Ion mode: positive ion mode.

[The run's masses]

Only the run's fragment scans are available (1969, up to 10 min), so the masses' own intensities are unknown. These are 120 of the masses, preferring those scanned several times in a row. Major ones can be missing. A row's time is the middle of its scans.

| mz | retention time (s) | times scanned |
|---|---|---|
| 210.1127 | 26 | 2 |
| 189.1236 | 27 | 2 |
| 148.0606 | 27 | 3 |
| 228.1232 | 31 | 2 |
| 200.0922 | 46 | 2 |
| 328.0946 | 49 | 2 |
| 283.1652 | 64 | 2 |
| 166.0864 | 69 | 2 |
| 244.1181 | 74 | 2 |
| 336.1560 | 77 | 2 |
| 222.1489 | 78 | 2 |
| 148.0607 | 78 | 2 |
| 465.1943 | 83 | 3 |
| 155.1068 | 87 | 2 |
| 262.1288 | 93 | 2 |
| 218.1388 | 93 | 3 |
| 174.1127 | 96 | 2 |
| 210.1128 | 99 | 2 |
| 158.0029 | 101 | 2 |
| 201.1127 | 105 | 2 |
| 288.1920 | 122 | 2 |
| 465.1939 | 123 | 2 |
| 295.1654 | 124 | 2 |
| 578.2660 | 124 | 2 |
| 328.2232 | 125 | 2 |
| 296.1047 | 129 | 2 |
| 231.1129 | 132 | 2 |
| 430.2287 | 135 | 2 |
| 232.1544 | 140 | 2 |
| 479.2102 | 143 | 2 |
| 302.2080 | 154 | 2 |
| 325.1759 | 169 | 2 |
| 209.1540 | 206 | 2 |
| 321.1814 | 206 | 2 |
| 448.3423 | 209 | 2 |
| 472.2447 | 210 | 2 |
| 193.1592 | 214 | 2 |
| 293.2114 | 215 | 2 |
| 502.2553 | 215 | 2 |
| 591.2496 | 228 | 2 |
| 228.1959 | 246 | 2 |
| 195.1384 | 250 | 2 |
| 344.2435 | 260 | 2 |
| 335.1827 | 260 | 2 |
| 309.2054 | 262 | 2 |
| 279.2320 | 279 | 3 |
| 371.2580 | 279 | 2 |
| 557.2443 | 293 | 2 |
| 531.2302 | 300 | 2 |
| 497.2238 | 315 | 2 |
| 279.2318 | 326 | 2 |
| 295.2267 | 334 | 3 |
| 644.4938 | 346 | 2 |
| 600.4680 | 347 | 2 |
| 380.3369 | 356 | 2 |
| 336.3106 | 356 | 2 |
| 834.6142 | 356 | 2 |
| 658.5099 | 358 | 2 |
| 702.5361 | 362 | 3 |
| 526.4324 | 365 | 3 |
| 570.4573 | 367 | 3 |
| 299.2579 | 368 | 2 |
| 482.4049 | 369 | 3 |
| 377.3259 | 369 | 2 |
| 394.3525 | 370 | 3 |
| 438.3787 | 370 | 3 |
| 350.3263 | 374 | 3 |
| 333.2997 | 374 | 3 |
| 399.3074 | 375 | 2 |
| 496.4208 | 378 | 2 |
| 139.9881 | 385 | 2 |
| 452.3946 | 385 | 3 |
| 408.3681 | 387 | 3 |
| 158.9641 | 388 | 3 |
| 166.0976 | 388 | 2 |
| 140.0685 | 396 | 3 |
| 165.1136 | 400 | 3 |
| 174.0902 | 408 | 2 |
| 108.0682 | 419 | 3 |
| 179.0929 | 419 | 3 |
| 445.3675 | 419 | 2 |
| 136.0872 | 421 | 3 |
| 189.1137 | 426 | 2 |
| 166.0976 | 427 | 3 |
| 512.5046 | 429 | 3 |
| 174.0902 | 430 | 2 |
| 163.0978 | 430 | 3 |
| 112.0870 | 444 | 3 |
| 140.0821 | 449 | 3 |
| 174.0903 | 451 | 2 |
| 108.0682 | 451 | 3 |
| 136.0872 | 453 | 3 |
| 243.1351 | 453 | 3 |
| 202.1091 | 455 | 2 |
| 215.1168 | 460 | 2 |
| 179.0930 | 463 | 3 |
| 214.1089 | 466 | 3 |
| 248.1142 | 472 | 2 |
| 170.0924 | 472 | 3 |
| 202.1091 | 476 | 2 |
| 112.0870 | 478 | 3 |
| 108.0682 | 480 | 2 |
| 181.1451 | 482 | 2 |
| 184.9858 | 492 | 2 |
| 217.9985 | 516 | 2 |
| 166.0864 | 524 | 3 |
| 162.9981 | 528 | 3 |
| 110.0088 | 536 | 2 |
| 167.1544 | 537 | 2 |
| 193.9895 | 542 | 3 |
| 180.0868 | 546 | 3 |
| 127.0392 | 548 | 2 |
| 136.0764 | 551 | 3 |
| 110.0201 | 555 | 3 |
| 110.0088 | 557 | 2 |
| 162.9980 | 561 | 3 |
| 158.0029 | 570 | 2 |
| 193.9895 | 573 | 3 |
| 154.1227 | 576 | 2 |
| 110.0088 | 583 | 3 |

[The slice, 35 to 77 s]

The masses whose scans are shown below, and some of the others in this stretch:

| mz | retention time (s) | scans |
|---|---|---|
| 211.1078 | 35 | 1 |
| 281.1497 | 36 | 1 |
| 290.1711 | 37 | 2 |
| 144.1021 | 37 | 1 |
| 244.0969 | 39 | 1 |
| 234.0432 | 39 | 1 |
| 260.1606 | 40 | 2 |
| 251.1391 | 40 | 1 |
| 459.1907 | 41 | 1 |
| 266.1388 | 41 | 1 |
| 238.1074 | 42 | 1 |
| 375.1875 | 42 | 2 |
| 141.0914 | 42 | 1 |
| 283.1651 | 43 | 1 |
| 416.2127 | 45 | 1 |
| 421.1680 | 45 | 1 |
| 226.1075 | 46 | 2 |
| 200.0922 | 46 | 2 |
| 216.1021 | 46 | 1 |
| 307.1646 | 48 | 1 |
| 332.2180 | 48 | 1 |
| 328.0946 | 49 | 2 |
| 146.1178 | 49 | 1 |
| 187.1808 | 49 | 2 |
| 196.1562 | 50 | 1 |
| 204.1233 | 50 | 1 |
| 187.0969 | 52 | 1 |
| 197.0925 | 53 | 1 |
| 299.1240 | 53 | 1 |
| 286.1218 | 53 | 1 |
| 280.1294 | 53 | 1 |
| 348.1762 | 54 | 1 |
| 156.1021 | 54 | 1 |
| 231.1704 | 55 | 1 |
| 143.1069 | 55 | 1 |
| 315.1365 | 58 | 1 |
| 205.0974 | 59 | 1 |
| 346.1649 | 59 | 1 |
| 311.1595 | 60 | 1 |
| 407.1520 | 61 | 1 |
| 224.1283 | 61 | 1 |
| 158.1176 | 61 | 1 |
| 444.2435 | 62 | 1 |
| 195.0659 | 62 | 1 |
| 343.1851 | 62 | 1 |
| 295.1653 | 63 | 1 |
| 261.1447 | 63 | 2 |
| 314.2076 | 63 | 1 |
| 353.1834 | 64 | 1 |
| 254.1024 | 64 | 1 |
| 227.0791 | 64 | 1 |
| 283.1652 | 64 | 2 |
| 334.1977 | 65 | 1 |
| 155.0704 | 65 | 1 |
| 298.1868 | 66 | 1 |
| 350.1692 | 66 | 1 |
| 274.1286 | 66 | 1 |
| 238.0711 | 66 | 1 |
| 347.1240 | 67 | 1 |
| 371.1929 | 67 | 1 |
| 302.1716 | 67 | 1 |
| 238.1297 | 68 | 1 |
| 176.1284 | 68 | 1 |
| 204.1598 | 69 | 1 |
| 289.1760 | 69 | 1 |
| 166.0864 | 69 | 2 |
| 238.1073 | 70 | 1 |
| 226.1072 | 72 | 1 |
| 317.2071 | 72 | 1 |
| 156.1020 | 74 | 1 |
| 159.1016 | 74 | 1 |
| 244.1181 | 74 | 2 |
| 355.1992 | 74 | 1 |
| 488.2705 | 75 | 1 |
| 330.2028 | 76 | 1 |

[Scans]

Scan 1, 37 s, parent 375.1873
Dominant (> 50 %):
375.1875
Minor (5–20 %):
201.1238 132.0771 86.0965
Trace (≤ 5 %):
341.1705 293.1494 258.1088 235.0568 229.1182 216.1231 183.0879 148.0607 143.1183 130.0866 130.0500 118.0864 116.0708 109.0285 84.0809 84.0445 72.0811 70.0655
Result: C15H27N4O7+; most likely C15H26N4O7 as [M+H]+. No structure assigned. Estimated probability 0.72.
Chance of each structure for C15H26N4O7 [M+H]+: Asp-Ile-Gln, CCC(C)C(NC(=O)C(N)CC(=O)O)C(=O)NC(CCC(N)=O)C(=O)O, p=18%; Leu-Asp-Gln, CC(C)CC(N)C(=O)NC(CC(=O)O)C(=O)NC(CCC(N)=O)C(=O)O, p=10%; Leu-Asn-Glu, CC(C)CC(N)C(=O)NC(CC(N)=O)C(=O)NC(CCC(=O)O)C(=O)O, p=7%; none of these, p=65%
Peak assignments: 375.1875 = C15H27N4O7+ (precursor); 258.1088 = C10H16N3O5+; 235.0568 = C7H11N2O7+; 229.1182 = C10H17N2O4+; 216.1231 = C10H18NO4+; 201.1238 = C9H17N2O3+; 183.0879 = C7H11N4O2+; 148.0607 = C5H10NO4+; 143.1183 = C7H15N2O+; 132.0771 = C4H10N3O2+; 130.0866 = C6H12NO2+; 130.0500 = C5H8NO3+; 118.0864 = C5H12NO2+; 116.0708 = C5H10NO2+; 109.0285 = C6H5O2+; 86.0965 = C5H12N+; 84.0809 = C5H10N+; 84.0445 = C4H6NO+; 72.0811 = C4H10N+; 70.0655 = C4H8N+

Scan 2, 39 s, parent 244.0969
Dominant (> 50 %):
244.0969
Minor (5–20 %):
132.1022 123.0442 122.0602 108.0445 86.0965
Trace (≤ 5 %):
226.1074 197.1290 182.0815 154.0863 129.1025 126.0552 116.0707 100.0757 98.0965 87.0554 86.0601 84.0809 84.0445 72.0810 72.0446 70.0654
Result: C14H14NO3+; most likely C14H13NO3 as [M+H]+. No structure assigned.

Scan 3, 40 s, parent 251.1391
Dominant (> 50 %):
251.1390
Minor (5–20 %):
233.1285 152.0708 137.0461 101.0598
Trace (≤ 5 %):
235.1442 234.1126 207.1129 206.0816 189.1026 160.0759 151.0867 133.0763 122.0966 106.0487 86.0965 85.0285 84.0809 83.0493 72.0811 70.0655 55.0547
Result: C13H19N2O3+; most likely C13H18N2O3 as [M+H]+. No structure assigned. Estimated probability 0.71.
Chance of each structure for C13H18N2O3 [M+H]+: 3-methyl-2-(3-pyridin-3-ylpropanoylamino)butanoic acid, CC(C)C(NC(=O)CCc1cccnc1)C(=O)O, p=11%; none of these, p=89%
Peak assignments: 251.1390 = C13H19N2O3+ (precursor); 234.1126 = C13H16NO3+; 233.1285 = C13H17N2O2+; 207.1129 = C11H15N2O2+; 206.0816 = C11H12NO3+; 189.1026 = C11H13N2O+; 160.0759 = C10H10NO+; 152.0708 = C8H10NO2+; 151.0867 = C8H11N2O+; 133.0763 = C8H9N2+; 122.0966 = C8H12N+; 101.0598 = C5H9O2+; 86.0965 = C5H12N+; 85.0285 = C4H5O2+; 84.0809 = C5H10N+; 83.0493 = C5H7O+; 72.0811 = C4H10N+; 70.0655 = C4H8N+; 55.0547 = C4H7+

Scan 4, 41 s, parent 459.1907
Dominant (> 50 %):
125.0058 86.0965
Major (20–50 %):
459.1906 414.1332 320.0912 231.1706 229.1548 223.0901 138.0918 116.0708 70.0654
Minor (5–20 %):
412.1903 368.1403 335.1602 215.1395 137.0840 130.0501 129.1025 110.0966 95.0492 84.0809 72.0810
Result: C19H31N4O7S+; most likely C19H30N4O7S as [M+H]+. No structure assigned. This scan alone may not settle the call. Estimated probability 0.70.
Peak assignments: 459.1906 = C19H31N4O7S+ (precursor); 414.1332 = C17H24N3O7S+; 368.1403 = C17H24N2O5S+•; 335.1602 = C17H23N2O5+; 320.0912 = C11H18N3O6S+; 231.1706 = C11H23N2O3+; 229.1548 = C11H21N2O3+; 223.0901 = C11H15N2OS+; 215.1395 = C10H19N2O3+; 138.0918 = C8H12NO+; 130.0501 = C5H8NO3+; 129.1025 = C6H13N2O+; 125.0058 = C6H5OS+; 116.0708 = C5H10NO2+; 110.0966 = C7H12N+; 95.0492 = C6H7O+; 86.0965 = C5H12N+; 84.0809 = C5H10N+; 72.0810 = C4H10N+; 70.0654 = C4H8N+

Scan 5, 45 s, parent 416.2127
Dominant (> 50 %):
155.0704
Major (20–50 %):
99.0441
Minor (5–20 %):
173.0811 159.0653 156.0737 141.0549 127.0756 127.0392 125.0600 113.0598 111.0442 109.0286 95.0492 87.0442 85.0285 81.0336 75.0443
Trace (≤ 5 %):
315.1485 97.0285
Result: C16H34NO11+; most likely C16H30O11 as [M+NH4]+. No structure assigned. Estimated probability 0.87.
Peak assignments: 173.0811 = C8H13O4+; 159.0653 = C7H11O4+; 155.0704 = C8H11O3+; 141.0549 = C7H9O3+; 127.0756 = C7H11O2+; 127.0392 = C6H7O3+; 125.0600 = C7H9O2+; 113.0598 = C6H9O2+; 111.0442 = C6H7O2+; 109.0286 = C6H5O2+; 99.0441 = C5H7O2+; 97.0285 = C5H5O2+; 95.0492 = C6H7O+; 87.0442 = C4H7O2+; 85.0285 = C4H5O2+; 81.0336 = C5H5O+; 75.0443 = C3H7O2+

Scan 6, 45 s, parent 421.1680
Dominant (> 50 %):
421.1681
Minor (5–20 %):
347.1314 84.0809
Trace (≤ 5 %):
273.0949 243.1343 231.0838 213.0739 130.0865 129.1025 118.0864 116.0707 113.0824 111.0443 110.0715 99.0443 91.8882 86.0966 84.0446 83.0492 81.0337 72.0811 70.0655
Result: Comes out with scan 5, and the two masses fit one molecule, C16H30O11, as [M+NH4]+ there and [M+Na]+ here. Going by this scan only: Low-mass fragments fit 130.0865 C6H12NO2+, 129.1025 C6H13N2O+, 118.0864 C5H12NO2+, 116.0707 C5H10NO2+, 113.0824 C4H9N4+, 111.0443 C6H7O2+, 110.0715 C5H8N3+, 99.0443 C5H7O2+, 86.0966 C5H12N+, 84.0809 C5H10N+, 84.0446 C4H6NO+, 83.0492 C5H7O+, 81.0337 C5H5O+, 72.0811 C4H10N+, 70.0655 C4H8N+. Often a marker: 86.0966 (leucine or isoleucine immonium), 84.0809 (lysine or pipecolate immonium), 70.0655 (proline immonium); isomers are possible. No formula scored well. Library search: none.

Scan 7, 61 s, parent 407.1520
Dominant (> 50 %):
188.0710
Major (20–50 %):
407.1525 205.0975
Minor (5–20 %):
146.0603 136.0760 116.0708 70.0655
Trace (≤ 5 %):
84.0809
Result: Ion formula C15H28NaO11+; adduct and structure open. Another ion of the same compound would help confirm this. Some main peaks are unassigned, so the spectrum may be mixed.

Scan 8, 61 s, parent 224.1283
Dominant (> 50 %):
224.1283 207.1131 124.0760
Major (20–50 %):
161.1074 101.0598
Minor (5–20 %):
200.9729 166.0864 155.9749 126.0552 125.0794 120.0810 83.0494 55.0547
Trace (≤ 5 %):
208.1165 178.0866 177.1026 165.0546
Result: Ion formula C12H18NO3+; adduct and structure open. Estimated probability 0.99.
Peak assignments: 224.1283 = C12H18NO3+ (precursor); 178.0866 = C10H12NO2+; 166.0864 = C9H12NO2+; 165.0546 = C9H9O3+; 126.0552 = C6H8NO2+; 124.0760 = C7H10NO+; 120.0810 = C8H10N+; 101.0598 = C5H9O2+; 83.0494 = C5H7O+; 55.0547 = C4H7+

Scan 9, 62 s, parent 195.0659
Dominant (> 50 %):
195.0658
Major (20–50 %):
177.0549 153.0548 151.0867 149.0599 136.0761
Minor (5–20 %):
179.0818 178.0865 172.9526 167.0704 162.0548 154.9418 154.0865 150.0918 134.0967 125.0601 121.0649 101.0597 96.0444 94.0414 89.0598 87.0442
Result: Losses from the precursor: H2O to 177.0549, C2H2O to 153.0548, CH2O2 to 149.0599, C2H2O3 to 121.0649. Low-mass fragments fit 153.0548 C8H9O3+, 125.0601 C7H9O2+, 121.0649 C8H9O+, 101.0597 C5H9O2+, 89.0598 C4H9O2+, 87.0442 C4H7O2+. Often a marker: 89.0598 (polyethylene glycol unit); isomers are possible. No formula scored well. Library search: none.

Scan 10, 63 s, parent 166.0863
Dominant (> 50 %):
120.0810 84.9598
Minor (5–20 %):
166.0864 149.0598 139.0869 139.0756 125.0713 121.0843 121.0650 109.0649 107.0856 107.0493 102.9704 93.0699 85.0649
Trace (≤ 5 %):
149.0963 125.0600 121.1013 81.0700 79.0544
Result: Likely Phenylalanine, NC(Cc1ccccc1)C(=O)O (C9H11NO2, [M+H]+). Estimated probability 0.80.
Chance of each structure for C9H11NO2 [M+H]+: Phenylalanine, NC(Cc1ccccc1)C(=O)O, p=80%; none of these, p=20%
Peak assignments: 166.0864 = C9H12NO2+ (precursor); 149.0598 = C9H9O2+; 139.0756 = C8H11O2+; 125.0600 = C7H9O2+; 121.0650 = C8H9O+; 120.0810 = C8H10N+ phenylalanine immonium; 109.0649 = C7H9O+; 107.0856 = C8H11+; 107.0493 = C7H7O+; 93.0699 = C7H9+ from *Cc1ccccc1; 85.0649 = C5H9O+; 81.0700 = C6H9+; 79.0544 = C6H7+ from *c1ccccc1

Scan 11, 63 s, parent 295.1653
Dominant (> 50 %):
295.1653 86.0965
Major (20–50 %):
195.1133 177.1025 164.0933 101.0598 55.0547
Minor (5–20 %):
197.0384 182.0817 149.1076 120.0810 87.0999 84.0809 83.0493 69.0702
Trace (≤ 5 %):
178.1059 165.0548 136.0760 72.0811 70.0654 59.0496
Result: C15H23N2O4+; most likely C15H22N2O4 as [M+H]+. No structure assigned. This scan alone may not settle the call. Estimated probability 0.91.
Chance of each structure for C15H22N2O4 [M+H]+: H-Leu-Tyr-OH, CC(C)CC(N)C(=O)NC(Cc1ccc(O)cc1)C(=O)O, p=15%; Ile-Tyr, CCC(C)C(N)C(=O)NC(Cc1ccc(O)cc1)C(=O)O, p=9%; none of these, p=76%
Peak assignments: 295.1653 = C15H23N2O4+ (precursor); 195.1133 = C10H15N2O2+; 182.0817 = C9H12NO3+; 177.1025 = C10H13N2O+; 165.0548 = C9H9O3+; 149.1076 = C9H13N2+; 136.0760 = C8H10NO+; 120.0810 = C8H10N+; 101.0598 = C5H9O2+; 86.0965 = C5H12N+; 84.0809 = C5H10N+; 83.0493 = C5H7O+; 72.0811 = C4H10N+; 70.0654 = C4H8N+; 69.0702 = C5H9+; 59.0496 = C3H7O+; 55.0547 = C4H7+

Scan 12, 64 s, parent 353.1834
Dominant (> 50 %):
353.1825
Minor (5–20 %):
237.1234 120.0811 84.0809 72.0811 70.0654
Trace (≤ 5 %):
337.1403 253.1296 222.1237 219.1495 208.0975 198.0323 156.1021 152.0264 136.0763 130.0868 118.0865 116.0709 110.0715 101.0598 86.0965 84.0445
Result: Low-mass fragments fit 156.1021 C8H14NO2+, 136.0763 C8H10NO+, 130.0868 C6H12NO2+, 120.0811 C8H10N+, 118.0865 C5H12NO2+, 116.0709 C5H10NO2+, 110.0715 C5H8N3+, 101.0598 C5H9O2+, 86.0965 C5H12N+, 84.0809 C5H10N+, 84.0445 C4H6NO+, 72.0811 C4H10N+, 70.0654 C4H8N+. Often a marker: 136.0763 (tyrosine immonium), 120.0811 (phenylalanine immonium), 110.0715 (histidine immonium); isomers are possible. No formula scored well. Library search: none.

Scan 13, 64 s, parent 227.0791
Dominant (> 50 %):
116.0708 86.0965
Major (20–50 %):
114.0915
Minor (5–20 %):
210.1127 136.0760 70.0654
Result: [M+Na]+ of C11H12N2O2; best candidate, uncertain: Tryptophan, NC(Cc1c[nH]c2ccccc12)C(=O)O. Estimated probability 0.56.
Chance of each structure for C11H12N2O2 [M+Na]+: Tryptophan, NC(Cc1c[nH]c2ccccc12)C(=O)O, p=56%; none of these, p=44%
Peak assignments: 136.0760 = C8H10NO+; 116.0708 = C5H10NO2+; 70.0654 = C4H8N+

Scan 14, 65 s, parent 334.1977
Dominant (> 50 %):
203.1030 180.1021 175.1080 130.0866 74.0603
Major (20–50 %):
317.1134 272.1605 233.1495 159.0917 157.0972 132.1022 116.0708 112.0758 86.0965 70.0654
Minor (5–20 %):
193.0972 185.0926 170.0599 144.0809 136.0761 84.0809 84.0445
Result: [M+H]+ of C14H27N3O6; a weak lead is Thr-Thr-Leu, CC(C)CC(NC(=O)C(NC(=O)C(N)C(C)O)C(C)O)C(=O)O or something close to it. Estimated probability 0.51.
Chance of each structure for C14H27N3O6 [M+H]+: Thr-Thr-Leu, CC(C)CC(NC(=O)C(NC(=O)C(N)C(C)O)C(C)O)C(=O)O, p=15%; Thr-Thr-Ile, CCC(C)C(NC(=O)C(NC(=O)C(N)C(C)O)C(C)O)C(=O)O, p=11%; none of these, p=74%
Peak assignments: 272.1605 = C12H22N3O4+; 233.1495 = C10H21N2O4+; 203.1030 = C8H15N2O4+; 185.0926 = C8H13N2O3+; 180.1021 = C10H14NO2+; 175.1080 = C7H15N2O3+; 170.0599 = C11H8NO+; 159.0917 = C10H11N2+; 157.0972 = C7H13N2O2+; 144.0809 = C10H10N+; 136.0761 = C8H10NO+; 132.1022 = C6H14NO2+; 130.0866 = C6H12NO2+; 116.0708 = C5H10NO2+; 112.0758 = C6H10NO+; 86.0965 = C5H12N+; 84.0809 = C5H10N+; 84.0445 = C4H6NO+; 74.0603 = C3H8NO+; 70.0654 = C4H8N+

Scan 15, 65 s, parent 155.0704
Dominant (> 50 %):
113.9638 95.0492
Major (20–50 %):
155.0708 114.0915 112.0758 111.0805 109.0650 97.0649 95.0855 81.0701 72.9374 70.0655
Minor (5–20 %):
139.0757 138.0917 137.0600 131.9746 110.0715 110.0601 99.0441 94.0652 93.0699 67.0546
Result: Losses from the precursor: CO2 to 111.0805, CH2O2 to 109.0650, C2H4O2 to 95.0492, C2H2O3 to 81.0701. Low-mass fragments fit 139.0757 C8H11O2+, 137.0600 C8H9O2+, 111.0805 C7H11O+, 110.0715 C5H8N3+, 110.0601 C6H8NO+, 109.0650 C7H9O+, 99.0441 C5H7O2+, 97.0649 C6H9O+, 95.0855 C7H11+, 95.0492 C6H7O+, 94.0652 C6H8N+, 93.0699 C7H9+, 81.0701 C6H9+, 67.0546 C5H7+. Often a marker: 110.0715 (histidine immonium); isomers are possible. No formula scored well. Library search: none.

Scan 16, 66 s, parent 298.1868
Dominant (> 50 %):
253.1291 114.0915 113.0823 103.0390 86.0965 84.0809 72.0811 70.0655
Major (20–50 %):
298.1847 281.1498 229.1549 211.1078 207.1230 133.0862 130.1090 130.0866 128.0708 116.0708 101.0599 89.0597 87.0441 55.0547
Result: Tentative composition C12H28NO7+. This scan alone may not settle the call. Estimated probability 0.83.
Peak assignments: 298.1847 = C12H28NO7+ (precursor); 253.1291 = C10H21O7+; 207.1230 = C9H19O5+; 133.0862 = C6H13O3+; 103.0390 = C4H7O3+; 101.0599 = C5H9O2+; 89.0597 = C4H9O2+; 87.0441 = C4H7O2+; 55.0547 = C4H7+

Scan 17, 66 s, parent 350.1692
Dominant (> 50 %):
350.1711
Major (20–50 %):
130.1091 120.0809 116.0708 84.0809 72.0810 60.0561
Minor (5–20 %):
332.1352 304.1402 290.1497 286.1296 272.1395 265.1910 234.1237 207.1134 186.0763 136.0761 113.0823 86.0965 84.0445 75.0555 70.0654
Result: Low-mass fragments fit 136.0761 C8H10NO+, 120.0809 C8H10N+, 116.0708 C5H10NO2+, 113.0823 C4H9N4+, 86.0965 C5H12N+, 84.0809 C5H10N+, 84.0445 C4H6NO+, 75.0555 C2H7N2O+, 72.0810 C4H10N+, 70.0654 C4H8N+. Often a marker: 136.0761 (tyrosine immonium), 120.0809 (phenylalanine immonium), 86.0965 (leucine or isoleucine immonium); isomers are possible. No formula scored well. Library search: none.

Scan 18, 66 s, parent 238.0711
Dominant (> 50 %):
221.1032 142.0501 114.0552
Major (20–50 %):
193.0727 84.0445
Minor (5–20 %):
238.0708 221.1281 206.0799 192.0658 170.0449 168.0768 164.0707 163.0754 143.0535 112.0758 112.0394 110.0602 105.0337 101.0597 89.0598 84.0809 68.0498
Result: [M+H]+ of C11H11NO5; best candidate, uncertain: O=C(CN1C(=O)CCC1C(=O)O)c1ccco1. Estimated probability 0.51. Class: Carboxylic acids and derivatives.
Chance of each structure for C11H11NO5 [M+H]+: O=C(CN1C(=O)CCC1C(=O)O)c1ccco1, p=51%; none of these, p=49%
Peak assignments: 238.0708 = C11H12NO5+ (precursor); 193.0727 = C10H11NO3+•; 192.0658 = C10H10NO3+; 170.0449 = C7H8NO4+; 164.0707 = C9H10NO2+; 163.0754 = C10H11O2+; 142.0501 = C6H8NO3+; 114.0552 = C5H8NO2+; 112.0394 = C5H6NO2+; 110.0602 = C6H8NO+; 105.0337 = C7H5O+; 101.0597 = C5H9O2+; 84.0445 = C4H6NO+; 68.0498 = C4H6N+

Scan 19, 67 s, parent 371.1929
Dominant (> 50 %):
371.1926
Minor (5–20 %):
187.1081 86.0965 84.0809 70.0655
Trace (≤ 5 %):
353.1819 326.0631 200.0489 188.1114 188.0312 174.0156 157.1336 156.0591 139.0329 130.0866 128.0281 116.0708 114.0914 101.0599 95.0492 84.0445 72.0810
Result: Tentative composition C16H27N4O6+. The call may need more than this one scan. Estimated probability 0.64.
Peak assignments: 371.1926 = C16H27N4O6+ (precursor); 353.1819 = C16H25N4O5+; 188.0312 = C5H6N3O5+; 187.1081 = C8H15N2O3+; 174.0156 = C4H4N3O5+; 157.1336 = C8H17N2O+; 130.0866 = C6H12NO2+; 116.0708 = C5H10NO2+; 114.0914 = C6H12NO+; 101.0599 = C5H9O2+; 95.0492 = C6H7O+; 86.0965 = C5H12N+; 84.0809 = C5H10N+; 84.0445 = C4H6NO+; 72.0810 = C4H10N+; 70.0655 = C4H8N+

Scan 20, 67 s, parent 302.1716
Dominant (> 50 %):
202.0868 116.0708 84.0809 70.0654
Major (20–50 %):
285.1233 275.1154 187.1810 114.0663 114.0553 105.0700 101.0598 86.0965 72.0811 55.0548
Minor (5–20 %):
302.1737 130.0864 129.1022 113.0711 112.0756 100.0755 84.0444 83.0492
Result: Tentative composition C13H24N3O5+. Another ion of the same compound would help confirm this. Estimated probability 0.56.
Peak assignments: 302.1737 = C13H24N3O5+ (precursor); 202.0868 = C12H12NO2+; 187.1810 = C10H23N2O+; 130.0864 = C6H12NO2+; 129.1022 = C6H13N2O+; 116.0708 = C5H10NO2+; 114.0663 = C4H8N3O+; 114.0553 = C5H8NO2+; 113.0711 = C5H9N2O+; 112.0756 = C6H10NO+; 105.0700 = C8H9+; 101.0598 = C5H9O2+; 100.0755 = C5H10NO+; 86.0965 = C5H12N+; 84.0809 = C5H10N+; 84.0444 = C4H6NO+; 83.0492 = C5H7O+; 72.0811 = C4H10N+; 70.0654 = C4H8N+; 55.0548 = C4H7+

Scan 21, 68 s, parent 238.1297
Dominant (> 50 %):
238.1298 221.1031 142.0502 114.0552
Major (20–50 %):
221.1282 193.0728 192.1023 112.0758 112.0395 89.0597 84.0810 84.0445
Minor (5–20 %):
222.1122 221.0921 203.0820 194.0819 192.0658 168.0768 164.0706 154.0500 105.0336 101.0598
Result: Losses from the precursor: NH3 to 221.1031, C2H7N to 193.0728. Low-mass fragments fit 168.0768 C7H10N3O2+, 101.0598 C5H9O2+, 89.0597 C4H9O2+, 84.0810 C5H10N+. Often a marker: 89.0597 (polyethylene glycol unit), 84.0810 (lysine or pipecolate immonium); isomers are possible. No formula scored well. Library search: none.

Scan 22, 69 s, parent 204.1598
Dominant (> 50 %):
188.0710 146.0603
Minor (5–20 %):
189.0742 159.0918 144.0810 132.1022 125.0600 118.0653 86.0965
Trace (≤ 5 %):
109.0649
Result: Ion formula C10H22NO3+; adduct and structure open. This scan alone may not settle the call. Some main peaks are unassigned, so the spectrum may be mixed.

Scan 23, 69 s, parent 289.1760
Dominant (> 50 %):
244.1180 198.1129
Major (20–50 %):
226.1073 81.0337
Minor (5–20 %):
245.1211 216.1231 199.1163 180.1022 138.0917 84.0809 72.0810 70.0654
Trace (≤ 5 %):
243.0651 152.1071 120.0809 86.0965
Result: Tentative composition C13H25N2O5+. Estimated probability 0.63.
Peak assignments: 244.1180 = C11H18NO5+; 226.1073 = C11H16NO4+; 216.1231 = C10H18NO4+; 198.1129 = C10H16NO3+; 180.1022 = C10H14NO2+; 152.1071 = C9H14NO+; 138.0917 = C8H12NO+; 120.0809 = C8H10N+; 86.0965 = C5H12N+; 84.0809 = C5H10N+; 81.0337 = C5H5O+; 72.0810 = C4H10N+; 70.0654 = C4H8N+

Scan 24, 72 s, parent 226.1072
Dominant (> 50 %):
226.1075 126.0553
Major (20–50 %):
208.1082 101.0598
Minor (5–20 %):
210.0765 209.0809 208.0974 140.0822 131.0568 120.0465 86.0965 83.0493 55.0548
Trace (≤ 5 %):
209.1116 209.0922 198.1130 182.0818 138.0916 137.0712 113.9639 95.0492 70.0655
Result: C11H16NO4+; most likely C11H15NO4 as [M+H]+. No structure assigned. Estimated probability 0.85.
Peak assignments: 226.1075 = C11H16NO4+ (precursor); 210.0765 = C10H12NO4+; 209.0809 = C11H13O4+; 208.0974 = C11H14NO3+; 198.1130 = C10H16NO3+; 182.0818 = C9H12NO3+; 138.0916 = C8H12NO+; 126.0553 = C6H8NO2+; 101.0598 = C5H9O2+; 95.0492 = C6H7O+; 86.0965 = C5H12N+; 83.0493 = C5H7O+; 70.0655 = C4H8N+; 55.0548 = C4H7+

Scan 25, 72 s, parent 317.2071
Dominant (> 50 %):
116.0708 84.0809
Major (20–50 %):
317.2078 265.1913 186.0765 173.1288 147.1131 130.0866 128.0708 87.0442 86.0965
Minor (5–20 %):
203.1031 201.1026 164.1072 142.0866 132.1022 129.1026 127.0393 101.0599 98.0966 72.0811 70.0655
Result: C15H29N2O5+; most likely C15H28N2O5 as [M+H]+. No structure assigned. Estimated probability 0.76.
Chance of each structure for C15H28N2O5 [M+H]+: 9-[[(5S)-5-amino-5-carboxypentyl]amino]-9-oxononanoic acid, NC(CCCCNC(=O)CCCCCCCC(=O)O)C(=O)O, p=13%; 9-[[(1S)-5-amino-1-carboxypentyl]amino]-9-oxononanoic acid, NCCCCC(NC(=O)CCCCCCCC(=O)O)C(=O)O (in silico), p=4%; none of these, p=83%
Peak assignments: 317.2078 = C15H29N2O5+ (precursor); 203.1031 = C8H15N2O4+; 201.1026 = C12H13N2O+; 186.0765 = C8H12NO4+; 173.1288 = C8H17N2O2+; 164.1072 = C10H14NO+; 147.1131 = C6H15N2O2+; 142.0866 = C7H12NO2+; 132.1022 = C6H14NO2+; 130.0866 = C6H12NO2+; 129.1026 = C6H13N2O+; 128.0708 = C6H10NO2+; 127.0393 = C6H7O3+; 116.0708 = C5H10NO2+; 101.0599 = C5H9O2+; 98.0966 = C6H12N+; 87.0442 = C4H7O2+; 86.0965 = C5H12N+; 84.0809 = C5H10N+; 72.0811 = C4H10N+; 70.0655 = C4H8N+

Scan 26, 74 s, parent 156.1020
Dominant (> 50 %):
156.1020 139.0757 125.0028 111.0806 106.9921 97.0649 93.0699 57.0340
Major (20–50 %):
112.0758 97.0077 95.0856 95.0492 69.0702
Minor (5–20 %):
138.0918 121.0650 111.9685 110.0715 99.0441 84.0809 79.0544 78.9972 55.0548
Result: C8H14NO2+; most likely C8H13NO2 as [M+H]+. No structure assigned. Estimated probability 0.77.
Peak assignments: 156.1020 = C8H14NO2+ (precursor); 139.0757 = C8H11O2+; 138.0918 = C8H12NO+; 121.0650 = C8H9O+; 112.0758 = C6H10NO+; 111.0806 = C7H11O+; 99.0441 = C5H7O2+; 97.0649 = C6H9O+; 95.0856 = C7H11+; 95.0492 = C6H7O+; 93.0699 = C7H9+; 84.0809 = C5H10N+; 79.0544 = C6H7+; 69.0702 = C5H9+; 57.0340 = C3H5O+; 55.0548 = C4H7+

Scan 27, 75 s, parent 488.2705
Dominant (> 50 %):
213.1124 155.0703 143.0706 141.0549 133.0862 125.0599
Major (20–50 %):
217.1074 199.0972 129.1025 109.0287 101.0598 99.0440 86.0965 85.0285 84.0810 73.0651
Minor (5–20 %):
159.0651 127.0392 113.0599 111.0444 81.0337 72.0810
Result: Tentative composition C20H42NO12+. Estimated probability 0.59.
Peak assignments: 217.1074 = C10H17O5+; 213.1124 = C11H17O4+; 199.0972 = C10H15O4+; 159.0651 = C7H11O4+; 155.0703 = C8H11O3+; 143.0706 = C7H11O3+; 141.0549 = C7H9O3+; 133.0862 = C6H13O3+; 127.0392 = C6H7O3+; 125.0599 = C7H9O2+; 113.0599 = C6H9O2+; 111.0444 = C6H7O2+; 109.0287 = C6H5O2+; 101.0598 = C5H9O2+; 99.0440 = C5H7O2+; 85.0285 = C4H5O2+; 81.0337 = C5H5O+; 73.0651 = C4H9O+

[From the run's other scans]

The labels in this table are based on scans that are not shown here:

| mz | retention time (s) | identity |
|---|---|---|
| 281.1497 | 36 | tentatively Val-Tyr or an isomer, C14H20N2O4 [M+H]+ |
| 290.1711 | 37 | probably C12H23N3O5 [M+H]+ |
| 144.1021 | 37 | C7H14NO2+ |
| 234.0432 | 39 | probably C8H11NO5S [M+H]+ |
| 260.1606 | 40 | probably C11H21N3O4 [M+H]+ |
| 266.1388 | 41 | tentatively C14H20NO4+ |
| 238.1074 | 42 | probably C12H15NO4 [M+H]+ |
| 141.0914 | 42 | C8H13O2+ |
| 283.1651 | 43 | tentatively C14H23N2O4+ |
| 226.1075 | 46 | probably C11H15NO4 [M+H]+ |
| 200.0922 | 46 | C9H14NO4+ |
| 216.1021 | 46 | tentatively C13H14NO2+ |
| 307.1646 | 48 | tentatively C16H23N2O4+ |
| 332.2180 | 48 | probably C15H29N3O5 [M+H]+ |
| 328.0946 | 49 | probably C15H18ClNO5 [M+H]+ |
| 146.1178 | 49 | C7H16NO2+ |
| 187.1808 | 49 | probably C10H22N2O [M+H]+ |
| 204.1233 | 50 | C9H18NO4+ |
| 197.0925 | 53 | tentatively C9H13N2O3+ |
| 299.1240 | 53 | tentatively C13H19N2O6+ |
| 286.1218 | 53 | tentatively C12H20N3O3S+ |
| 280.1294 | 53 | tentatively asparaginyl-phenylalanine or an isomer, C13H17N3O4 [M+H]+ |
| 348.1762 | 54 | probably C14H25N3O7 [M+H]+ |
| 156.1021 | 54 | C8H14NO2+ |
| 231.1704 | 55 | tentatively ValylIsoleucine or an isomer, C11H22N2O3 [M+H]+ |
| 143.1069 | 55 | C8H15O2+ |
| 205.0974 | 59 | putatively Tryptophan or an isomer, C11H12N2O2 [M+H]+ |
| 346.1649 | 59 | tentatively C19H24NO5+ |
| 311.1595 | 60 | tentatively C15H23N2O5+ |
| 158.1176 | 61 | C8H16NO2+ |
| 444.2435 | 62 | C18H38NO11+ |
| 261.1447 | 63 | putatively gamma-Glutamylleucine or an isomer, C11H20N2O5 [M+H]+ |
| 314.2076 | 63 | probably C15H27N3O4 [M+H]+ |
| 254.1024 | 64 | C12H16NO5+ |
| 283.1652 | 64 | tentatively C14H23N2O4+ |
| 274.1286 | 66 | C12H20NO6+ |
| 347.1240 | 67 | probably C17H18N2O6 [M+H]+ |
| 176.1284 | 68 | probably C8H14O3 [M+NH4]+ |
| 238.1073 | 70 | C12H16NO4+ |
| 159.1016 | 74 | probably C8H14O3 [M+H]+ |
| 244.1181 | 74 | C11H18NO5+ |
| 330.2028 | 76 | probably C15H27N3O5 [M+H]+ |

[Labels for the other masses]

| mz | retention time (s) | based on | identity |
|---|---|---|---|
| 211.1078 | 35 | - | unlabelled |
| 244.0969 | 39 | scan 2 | probably C14H13NO3 [M+H]+ |
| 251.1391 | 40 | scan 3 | probably C13H18N2O3 [M+H]+ |
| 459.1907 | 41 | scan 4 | probably C19H30N4O7S [M+H]+ |
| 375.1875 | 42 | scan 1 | probably C15H26N4O7 [M+H]+ |
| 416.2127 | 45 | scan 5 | probably C16H30O11 [M+NH4]+ |
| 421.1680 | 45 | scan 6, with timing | probably [M+Na]+ of the molecule that gives 416.2127 (C16H30O11) |
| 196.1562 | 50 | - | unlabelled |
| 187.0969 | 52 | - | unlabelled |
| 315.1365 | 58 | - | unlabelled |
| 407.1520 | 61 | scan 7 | probably C15H28NaO11+ (the spectrum may be mixed) |
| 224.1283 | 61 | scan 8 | C12H18NO3+ |
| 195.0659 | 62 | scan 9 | unlabelled |
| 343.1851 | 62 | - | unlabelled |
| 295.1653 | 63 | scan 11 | probably C15H22N2O4 [M+H]+ |
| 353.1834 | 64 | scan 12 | unlabelled |
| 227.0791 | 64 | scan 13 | tentatively Tryptophan, C11H12N2O2 [M+Na]+ |
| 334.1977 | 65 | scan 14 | tentatively Thr-Thr-Leu or an isomer, C14H27N3O6 [M+H]+ |
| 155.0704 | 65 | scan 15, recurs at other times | unlabelled (perhaps background, or a peak's tail) |
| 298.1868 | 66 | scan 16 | tentatively C12H28NO7+ |
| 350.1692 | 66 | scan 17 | unlabelled |
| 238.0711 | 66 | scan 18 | tentatively O=C(CN1C(=O)CCC1C(=O)O)c1ccco1, C11H11NO5 [M+H]+ |
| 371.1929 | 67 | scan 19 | tentatively C16H27N4O6+ |
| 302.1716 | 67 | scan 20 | tentatively C13H24N3O5+ |
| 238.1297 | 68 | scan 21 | unlabelled |
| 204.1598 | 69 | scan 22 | probably C10H22NO3+ (the spectrum may be mixed) |
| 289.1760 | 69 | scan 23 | tentatively C13H25N2O5+ |
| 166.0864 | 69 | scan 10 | likely Phenylalanine, C9H11NO2 [M+H]+ |
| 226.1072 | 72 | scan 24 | probably C11H15NO4 [M+H]+ |
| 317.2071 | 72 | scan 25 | probably C15H28N2O5 [M+H]+ |
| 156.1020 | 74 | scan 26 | probably C8H13NO2 [M+H]+ |
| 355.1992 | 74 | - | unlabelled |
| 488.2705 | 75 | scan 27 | tentatively C20H42NO12+ |

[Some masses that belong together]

- At 45 s, 2 masses probably come from one molecule, C16H30O11: 416.2127 [M+NH4]+ and 421.1680 [M+Na]+.